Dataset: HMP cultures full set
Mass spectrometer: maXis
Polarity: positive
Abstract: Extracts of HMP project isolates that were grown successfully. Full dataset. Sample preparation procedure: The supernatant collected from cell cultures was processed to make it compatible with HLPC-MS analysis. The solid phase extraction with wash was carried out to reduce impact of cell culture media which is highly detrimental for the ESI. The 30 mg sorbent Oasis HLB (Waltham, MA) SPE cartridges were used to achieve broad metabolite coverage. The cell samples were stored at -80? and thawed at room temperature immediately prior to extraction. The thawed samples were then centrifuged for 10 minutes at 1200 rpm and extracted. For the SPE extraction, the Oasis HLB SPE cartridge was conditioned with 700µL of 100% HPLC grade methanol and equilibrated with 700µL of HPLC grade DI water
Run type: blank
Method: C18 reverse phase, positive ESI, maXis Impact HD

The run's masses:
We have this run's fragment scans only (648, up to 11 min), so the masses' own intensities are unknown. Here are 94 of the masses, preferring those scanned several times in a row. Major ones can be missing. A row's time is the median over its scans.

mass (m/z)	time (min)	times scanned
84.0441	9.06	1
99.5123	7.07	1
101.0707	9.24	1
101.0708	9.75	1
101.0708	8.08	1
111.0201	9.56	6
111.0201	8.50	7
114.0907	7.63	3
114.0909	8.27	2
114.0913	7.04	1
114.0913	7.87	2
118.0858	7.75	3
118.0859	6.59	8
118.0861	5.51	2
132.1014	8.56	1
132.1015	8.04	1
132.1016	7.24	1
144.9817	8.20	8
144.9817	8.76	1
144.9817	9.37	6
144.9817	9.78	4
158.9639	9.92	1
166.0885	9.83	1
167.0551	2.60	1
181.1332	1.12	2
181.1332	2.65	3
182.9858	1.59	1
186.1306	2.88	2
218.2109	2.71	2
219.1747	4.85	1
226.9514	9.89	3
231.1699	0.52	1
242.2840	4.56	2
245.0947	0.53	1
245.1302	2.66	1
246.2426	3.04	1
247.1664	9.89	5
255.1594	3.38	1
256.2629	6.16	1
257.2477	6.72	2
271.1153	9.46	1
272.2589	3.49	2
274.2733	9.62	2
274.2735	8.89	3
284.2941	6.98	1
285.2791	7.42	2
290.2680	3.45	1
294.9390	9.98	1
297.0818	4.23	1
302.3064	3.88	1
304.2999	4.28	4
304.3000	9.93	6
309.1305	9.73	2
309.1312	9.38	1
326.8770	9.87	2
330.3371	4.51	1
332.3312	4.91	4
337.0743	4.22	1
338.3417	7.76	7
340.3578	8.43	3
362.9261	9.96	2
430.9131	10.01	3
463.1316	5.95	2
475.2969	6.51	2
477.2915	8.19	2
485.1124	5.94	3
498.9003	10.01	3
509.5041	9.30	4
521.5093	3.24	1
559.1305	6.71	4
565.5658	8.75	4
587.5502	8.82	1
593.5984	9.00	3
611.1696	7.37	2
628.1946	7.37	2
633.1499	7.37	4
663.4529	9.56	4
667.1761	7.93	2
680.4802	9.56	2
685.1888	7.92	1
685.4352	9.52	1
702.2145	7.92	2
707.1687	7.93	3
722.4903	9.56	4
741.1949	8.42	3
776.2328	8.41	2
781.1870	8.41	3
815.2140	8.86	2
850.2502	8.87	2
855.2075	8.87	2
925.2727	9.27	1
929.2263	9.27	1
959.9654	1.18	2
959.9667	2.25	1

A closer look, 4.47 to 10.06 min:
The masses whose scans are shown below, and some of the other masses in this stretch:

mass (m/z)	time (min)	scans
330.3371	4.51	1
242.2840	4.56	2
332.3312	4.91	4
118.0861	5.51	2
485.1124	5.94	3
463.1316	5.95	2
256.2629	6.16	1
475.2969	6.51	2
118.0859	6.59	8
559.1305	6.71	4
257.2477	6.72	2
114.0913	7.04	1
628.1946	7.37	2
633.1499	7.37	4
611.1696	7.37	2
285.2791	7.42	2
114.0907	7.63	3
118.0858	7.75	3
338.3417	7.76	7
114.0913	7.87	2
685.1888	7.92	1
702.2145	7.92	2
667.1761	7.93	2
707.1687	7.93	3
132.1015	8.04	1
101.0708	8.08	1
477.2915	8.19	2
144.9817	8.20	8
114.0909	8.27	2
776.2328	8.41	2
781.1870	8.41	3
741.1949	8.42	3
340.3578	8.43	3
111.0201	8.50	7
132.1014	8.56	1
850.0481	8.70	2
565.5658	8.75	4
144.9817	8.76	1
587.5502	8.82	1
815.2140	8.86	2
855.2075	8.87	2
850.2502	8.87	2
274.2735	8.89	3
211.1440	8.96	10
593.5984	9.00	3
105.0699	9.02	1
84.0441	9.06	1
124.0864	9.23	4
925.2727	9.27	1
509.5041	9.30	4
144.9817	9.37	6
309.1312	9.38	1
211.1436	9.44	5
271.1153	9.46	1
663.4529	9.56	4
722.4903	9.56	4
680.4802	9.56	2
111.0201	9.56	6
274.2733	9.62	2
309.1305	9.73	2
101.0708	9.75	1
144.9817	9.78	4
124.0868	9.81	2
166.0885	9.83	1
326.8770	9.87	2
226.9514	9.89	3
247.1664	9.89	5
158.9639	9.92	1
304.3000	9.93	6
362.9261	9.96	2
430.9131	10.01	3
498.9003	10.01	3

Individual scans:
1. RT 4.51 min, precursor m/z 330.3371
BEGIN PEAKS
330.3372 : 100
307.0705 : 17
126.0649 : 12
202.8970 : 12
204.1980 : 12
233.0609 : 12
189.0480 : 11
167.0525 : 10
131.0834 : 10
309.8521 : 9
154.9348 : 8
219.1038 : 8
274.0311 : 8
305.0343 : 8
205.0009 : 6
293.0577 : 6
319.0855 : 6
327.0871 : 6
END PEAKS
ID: Best ion formula, uncertain: C20H44NO2+. This scan alone may not settle the call.

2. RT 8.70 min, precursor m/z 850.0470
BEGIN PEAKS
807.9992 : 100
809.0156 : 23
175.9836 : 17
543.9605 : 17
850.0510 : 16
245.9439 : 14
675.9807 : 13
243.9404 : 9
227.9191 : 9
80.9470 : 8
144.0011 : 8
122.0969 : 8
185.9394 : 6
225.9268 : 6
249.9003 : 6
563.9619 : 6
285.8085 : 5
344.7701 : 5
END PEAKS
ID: Losses from the precursor: C3H6 to 807.9992. Low-mass fragments fit 122.0969 C8H12N+.

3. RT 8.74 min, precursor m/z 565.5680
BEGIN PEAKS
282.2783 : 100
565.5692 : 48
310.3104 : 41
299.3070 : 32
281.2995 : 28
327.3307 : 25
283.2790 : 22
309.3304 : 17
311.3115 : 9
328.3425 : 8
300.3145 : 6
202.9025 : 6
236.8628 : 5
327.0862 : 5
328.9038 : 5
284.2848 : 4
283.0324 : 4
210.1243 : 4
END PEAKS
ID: Best ion formula, uncertain: C36H73N2O2+. This scan alone may not settle the call.
Structure candidates for C36H72N2O2 [M+H]+, most likely first: N-[2-(hexadecanoylamino)ethyl]octadecanamide, CCCCCCCCCCCCCCCCCC(=O)NCCNC(=O)CCCCCCCCCCCCCCC, p=24%; N-[4-(hexadecanoylamino)butyl]hexadecanamide, CCCCCCCCCCCCCCCC(=O)NCCCCNC(=O)CCCCCCCCCCCCCCC, p=11%; other, p=65%
Fragment ions: 565.5692 C36H73N2O2+ (precursor); 310.3104 C20H40NO+; 299.3070 C18H39N2O+; 282.2783 C18H36NO+

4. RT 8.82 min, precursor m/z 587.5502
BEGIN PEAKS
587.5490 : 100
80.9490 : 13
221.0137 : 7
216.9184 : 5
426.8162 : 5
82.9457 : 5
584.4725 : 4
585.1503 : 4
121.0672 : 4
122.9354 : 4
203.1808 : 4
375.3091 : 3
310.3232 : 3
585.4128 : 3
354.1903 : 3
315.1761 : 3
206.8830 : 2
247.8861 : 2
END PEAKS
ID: Composition C36H72N2NaO2+; not identified further. This ion alone may not settle the call.

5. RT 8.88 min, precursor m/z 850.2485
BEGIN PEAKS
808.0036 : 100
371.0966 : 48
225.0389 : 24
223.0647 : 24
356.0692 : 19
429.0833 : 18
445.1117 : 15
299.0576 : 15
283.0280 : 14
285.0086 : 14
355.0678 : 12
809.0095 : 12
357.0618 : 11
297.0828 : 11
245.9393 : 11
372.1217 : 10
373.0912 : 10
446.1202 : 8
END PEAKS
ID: Reads as siloxane background ion. This scan alone may not settle the call.

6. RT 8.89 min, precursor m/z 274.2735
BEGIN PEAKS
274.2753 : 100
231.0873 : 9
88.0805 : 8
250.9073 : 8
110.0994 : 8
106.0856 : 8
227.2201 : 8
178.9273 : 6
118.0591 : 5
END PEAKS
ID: Best ion formula, uncertain: C16H36NO2+.

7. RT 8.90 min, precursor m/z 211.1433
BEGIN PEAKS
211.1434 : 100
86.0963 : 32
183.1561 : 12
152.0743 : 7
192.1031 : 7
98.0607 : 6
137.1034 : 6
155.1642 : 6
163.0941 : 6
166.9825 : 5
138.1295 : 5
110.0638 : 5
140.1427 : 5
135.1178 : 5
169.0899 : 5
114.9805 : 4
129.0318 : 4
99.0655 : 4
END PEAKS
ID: Composition C11H19N2O2+; not identified further. This scan alone may not settle the call.

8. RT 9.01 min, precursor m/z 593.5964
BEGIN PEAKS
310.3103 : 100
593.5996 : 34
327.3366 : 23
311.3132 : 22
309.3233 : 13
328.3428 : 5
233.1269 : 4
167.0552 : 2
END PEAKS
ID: Likely CCCCCCCCCCCCCCCCCC(=O)NCCNC(=O)CCCCCCCCCCCCCCCCC or a close isomer (C38H76N2O2, [M+H]+).
Fragment ions: 593.5996 C38H77N2O2+ (precursor); 327.3366 C20H43N2O+; 310.3103 C20H40NO+; 309.3233 C20H41N2+

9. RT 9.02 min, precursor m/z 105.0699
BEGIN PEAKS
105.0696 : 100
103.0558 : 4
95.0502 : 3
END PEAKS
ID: Composition C8H9+; not identified further. This scan alone may not settle the call.

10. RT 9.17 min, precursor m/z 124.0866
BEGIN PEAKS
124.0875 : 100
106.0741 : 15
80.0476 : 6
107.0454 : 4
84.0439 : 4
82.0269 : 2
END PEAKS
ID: Composition C6H10N3+; not identified further. This scan alone may not settle the call.

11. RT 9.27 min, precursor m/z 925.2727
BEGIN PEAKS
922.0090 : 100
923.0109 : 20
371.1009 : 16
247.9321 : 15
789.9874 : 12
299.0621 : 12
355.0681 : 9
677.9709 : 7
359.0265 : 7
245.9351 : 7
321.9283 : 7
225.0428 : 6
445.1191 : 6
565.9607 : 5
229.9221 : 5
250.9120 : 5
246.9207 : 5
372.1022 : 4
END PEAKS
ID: Reads as siloxane background ion. This scan alone may not settle the call.

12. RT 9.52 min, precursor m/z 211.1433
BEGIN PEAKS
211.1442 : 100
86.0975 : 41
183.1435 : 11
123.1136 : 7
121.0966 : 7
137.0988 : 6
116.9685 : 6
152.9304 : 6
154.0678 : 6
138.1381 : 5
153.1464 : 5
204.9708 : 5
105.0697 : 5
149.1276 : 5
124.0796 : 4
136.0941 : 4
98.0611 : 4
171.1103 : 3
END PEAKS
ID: C11H19N2O2+; most likely C11H18N2O2 as [M+H]+. No structure assigned.

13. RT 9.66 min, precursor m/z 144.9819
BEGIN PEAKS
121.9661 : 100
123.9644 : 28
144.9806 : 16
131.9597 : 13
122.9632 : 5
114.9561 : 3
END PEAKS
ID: Reads as inorganic or metal-containing ion.

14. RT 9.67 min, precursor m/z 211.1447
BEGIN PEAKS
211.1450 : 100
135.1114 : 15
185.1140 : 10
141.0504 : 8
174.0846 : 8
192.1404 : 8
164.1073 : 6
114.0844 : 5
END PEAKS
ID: Best ion formula, uncertain: C11H19N2O2+. This scan alone may not settle the call.

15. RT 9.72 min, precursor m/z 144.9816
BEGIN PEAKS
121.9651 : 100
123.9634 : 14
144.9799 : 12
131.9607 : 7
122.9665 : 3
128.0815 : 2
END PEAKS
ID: Reads as inorganic or metal-containing ion.

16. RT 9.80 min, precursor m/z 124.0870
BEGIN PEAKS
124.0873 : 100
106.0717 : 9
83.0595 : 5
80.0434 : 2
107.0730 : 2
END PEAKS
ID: Composition C6H10N3+; not identified further.

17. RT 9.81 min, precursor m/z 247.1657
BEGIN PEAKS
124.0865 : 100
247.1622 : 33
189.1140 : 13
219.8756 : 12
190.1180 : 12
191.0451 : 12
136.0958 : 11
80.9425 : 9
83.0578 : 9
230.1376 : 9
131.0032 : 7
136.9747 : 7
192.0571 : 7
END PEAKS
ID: Best ion formula, uncertain: C12H19N6+. This scan alone may not settle the call.
Fragment ions: 230.1376 C12H16N5+ (NH3 lost); 189.1140 C10H13N4+ (C2H6N2 lost); 124.0865 C6H10N3+ (C6H9N3 lost)

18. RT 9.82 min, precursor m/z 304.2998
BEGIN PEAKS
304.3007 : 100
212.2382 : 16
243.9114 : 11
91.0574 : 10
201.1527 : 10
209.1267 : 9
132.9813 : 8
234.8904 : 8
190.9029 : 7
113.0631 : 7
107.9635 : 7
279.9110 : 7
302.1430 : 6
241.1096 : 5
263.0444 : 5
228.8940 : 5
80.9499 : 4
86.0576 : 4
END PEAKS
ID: Composition C21H38N+; not identified further.

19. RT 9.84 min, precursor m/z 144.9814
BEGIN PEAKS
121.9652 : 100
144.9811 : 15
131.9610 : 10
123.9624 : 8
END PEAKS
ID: Reads as inorganic or metal-containing ion.

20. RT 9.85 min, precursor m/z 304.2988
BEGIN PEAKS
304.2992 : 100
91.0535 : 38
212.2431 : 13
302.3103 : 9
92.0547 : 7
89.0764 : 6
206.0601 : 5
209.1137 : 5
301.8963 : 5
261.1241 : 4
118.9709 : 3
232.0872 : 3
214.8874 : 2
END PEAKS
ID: Composition C21H38N+; not identified further. This scan alone may not settle the call.

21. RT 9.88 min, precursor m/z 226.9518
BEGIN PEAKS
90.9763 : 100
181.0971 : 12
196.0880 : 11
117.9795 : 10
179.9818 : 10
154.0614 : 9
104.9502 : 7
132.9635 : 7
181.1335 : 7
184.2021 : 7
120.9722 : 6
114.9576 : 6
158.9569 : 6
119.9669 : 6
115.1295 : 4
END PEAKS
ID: Reads as salt cluster ion. This scan alone may not settle the call.

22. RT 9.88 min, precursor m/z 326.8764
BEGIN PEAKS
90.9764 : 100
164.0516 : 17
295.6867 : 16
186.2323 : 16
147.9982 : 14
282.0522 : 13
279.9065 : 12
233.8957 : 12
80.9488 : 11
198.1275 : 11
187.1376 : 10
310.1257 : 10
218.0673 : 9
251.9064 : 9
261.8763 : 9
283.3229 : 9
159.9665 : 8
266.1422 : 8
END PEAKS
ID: Reads as salt cluster ion (C2H4O4Cl2F3Na3K+). This scan alone may not settle the call.

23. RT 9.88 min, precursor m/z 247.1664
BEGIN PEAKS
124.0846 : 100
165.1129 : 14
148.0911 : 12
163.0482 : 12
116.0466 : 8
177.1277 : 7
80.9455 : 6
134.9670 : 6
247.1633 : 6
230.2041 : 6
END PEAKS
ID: Best ion formula, uncertain: C12H19N6+. This scan alone may not settle the call. Much of the strong signal is not assigned to this ion.

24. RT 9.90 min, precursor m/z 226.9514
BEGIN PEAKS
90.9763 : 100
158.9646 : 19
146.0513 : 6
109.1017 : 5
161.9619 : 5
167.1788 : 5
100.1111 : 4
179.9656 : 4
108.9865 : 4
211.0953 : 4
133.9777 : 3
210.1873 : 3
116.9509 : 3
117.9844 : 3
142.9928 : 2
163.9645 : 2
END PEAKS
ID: Reads as salt cluster ion.

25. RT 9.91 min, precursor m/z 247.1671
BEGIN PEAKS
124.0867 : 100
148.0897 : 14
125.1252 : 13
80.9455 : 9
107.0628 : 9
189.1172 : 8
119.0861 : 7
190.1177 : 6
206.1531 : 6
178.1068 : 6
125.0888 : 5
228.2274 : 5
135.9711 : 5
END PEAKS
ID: Best ion formula, uncertain: C12H19N6+. This scan alone may not settle the call.
Fragment ions: 178.1068 C8H12N5+ (C4H7N lost); 124.0867 C6H10N3+ (C6H9N3 lost)

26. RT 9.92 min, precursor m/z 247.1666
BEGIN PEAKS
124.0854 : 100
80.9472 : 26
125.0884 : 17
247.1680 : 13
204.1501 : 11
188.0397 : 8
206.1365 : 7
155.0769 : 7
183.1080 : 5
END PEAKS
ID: Best ion formula, uncertain: C12H19N6+. This scan alone may not settle the call.
Fragment ions: 247.1680 C12H19N6+ (precursor); 124.0854 C6H10N3+ (C6H9N3 lost)

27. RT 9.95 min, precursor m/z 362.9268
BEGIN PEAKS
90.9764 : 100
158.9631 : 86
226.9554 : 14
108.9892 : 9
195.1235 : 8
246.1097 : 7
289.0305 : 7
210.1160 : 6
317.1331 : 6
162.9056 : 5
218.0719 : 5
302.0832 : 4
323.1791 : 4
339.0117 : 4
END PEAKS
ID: Reads as salt cluster ion.

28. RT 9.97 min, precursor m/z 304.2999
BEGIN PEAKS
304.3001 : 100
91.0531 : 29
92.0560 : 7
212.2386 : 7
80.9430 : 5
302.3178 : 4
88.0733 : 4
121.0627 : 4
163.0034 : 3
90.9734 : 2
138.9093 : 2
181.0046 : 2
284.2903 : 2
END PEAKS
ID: Composition C21H38N+; not identified further. This scan alone may not settle the call.

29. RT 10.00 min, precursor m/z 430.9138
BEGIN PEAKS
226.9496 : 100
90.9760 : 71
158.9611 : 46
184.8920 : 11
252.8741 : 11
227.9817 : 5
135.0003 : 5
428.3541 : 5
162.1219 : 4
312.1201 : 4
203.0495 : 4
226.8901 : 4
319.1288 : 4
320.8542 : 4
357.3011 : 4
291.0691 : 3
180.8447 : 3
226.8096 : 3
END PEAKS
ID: Reads as salt cluster ion.

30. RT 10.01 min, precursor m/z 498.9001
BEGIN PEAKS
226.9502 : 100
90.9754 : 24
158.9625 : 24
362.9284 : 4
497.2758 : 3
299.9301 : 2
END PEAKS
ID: Reads as salt cluster ion.

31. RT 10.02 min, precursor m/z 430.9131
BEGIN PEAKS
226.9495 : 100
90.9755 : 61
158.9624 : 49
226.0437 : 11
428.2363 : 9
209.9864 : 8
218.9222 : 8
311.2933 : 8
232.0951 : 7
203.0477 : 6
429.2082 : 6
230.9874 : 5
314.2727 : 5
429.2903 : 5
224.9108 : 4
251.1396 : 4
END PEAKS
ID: Reads as salt cluster ion.

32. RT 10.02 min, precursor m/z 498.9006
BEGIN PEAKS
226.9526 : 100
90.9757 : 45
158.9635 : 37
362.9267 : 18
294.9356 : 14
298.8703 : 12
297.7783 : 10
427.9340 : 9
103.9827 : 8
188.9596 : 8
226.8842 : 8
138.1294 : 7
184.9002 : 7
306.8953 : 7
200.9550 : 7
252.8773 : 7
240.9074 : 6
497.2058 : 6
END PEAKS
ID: Reads as salt cluster ion.

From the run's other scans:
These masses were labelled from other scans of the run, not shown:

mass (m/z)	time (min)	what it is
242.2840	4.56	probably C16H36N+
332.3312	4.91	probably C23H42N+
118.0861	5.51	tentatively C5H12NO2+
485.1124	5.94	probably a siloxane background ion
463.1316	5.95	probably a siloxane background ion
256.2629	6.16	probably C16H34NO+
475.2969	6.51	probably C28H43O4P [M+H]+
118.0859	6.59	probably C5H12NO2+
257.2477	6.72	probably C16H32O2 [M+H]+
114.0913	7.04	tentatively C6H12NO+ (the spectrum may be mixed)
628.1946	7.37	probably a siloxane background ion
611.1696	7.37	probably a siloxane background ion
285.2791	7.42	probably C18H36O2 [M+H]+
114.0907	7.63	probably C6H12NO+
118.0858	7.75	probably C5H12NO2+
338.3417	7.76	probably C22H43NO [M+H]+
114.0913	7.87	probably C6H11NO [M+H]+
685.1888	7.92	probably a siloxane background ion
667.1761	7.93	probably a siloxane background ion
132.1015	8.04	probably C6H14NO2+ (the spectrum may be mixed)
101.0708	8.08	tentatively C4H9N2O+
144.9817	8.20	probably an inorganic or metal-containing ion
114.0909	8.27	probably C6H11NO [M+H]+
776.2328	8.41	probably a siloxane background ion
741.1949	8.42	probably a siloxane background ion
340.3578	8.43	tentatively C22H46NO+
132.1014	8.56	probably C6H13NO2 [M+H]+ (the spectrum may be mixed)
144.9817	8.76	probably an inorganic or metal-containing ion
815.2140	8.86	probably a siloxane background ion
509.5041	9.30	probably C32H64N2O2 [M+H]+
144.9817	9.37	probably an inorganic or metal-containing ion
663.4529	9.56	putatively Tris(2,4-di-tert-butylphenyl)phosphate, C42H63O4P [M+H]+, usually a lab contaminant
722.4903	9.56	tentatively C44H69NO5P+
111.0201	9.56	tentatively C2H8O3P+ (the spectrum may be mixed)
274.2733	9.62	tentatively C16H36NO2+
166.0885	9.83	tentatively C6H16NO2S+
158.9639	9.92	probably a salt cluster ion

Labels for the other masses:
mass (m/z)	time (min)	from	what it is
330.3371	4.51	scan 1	tentatively C20H44NO2+
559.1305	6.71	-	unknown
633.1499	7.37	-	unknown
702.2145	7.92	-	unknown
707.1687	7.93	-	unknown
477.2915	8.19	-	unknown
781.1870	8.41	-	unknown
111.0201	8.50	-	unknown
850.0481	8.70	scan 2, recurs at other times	unknown (perhaps background, or a peak's tail)
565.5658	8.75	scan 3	tentatively C36H73N2O2+
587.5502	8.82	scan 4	probably C36H72N2NaO2+
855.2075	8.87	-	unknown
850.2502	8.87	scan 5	probably a siloxane background ion
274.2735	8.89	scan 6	tentatively C16H36NO2+
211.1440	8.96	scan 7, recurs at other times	probably C11H19N2O2+ (perhaps background, or a peak's tail)
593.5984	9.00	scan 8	likely CCCCCCCCCCCCCCCCCC(=O)NCCNC(=O)CCCCCCCCCCCCCCCCC or an isomer, C38H76N2O2 [M+H]+, usually a lab contaminant
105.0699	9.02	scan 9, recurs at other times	probably C8H9+ (perhaps background, or a peak's tail)
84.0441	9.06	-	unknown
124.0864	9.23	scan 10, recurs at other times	probably C6H10N3+ (perhaps background, or a peak's tail)
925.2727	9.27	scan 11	probably a siloxane background ion
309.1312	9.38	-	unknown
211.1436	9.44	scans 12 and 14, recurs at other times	probably C11H18N2O2 [M+H]+ (perhaps background, or a peak's tail)
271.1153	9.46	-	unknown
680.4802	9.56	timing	probably [M+NH4]+ of the molecule that gives 663.4529 (putatively Tris(2,4-di-tert-butylphenyl)phosphate), usually a lab contaminant
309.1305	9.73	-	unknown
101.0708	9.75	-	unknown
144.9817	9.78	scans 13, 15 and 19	probably an inorganic or metal-containing ion
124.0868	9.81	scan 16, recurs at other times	probably C6H10N3+ (perhaps background, or a peak's tail)
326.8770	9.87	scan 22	probably a salt cluster ion
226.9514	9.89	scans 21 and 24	probably a salt cluster ion
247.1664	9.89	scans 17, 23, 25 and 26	tentatively C12H19N6+
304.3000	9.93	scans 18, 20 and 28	probably C21H38N+
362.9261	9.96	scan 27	probably a salt cluster ion
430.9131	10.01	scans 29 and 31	probably a salt cluster ion
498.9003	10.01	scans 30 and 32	probably a salt cluster ion

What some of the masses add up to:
- At 9.56 min, 2 masses probably come from one molecule, putatively Tris(2,4-di-tert-butylphenyl)phosphate (C42H63O4P), usually a lab contaminant: 663.4529 [M+H]+ and 680.4802 [M+NH4]+.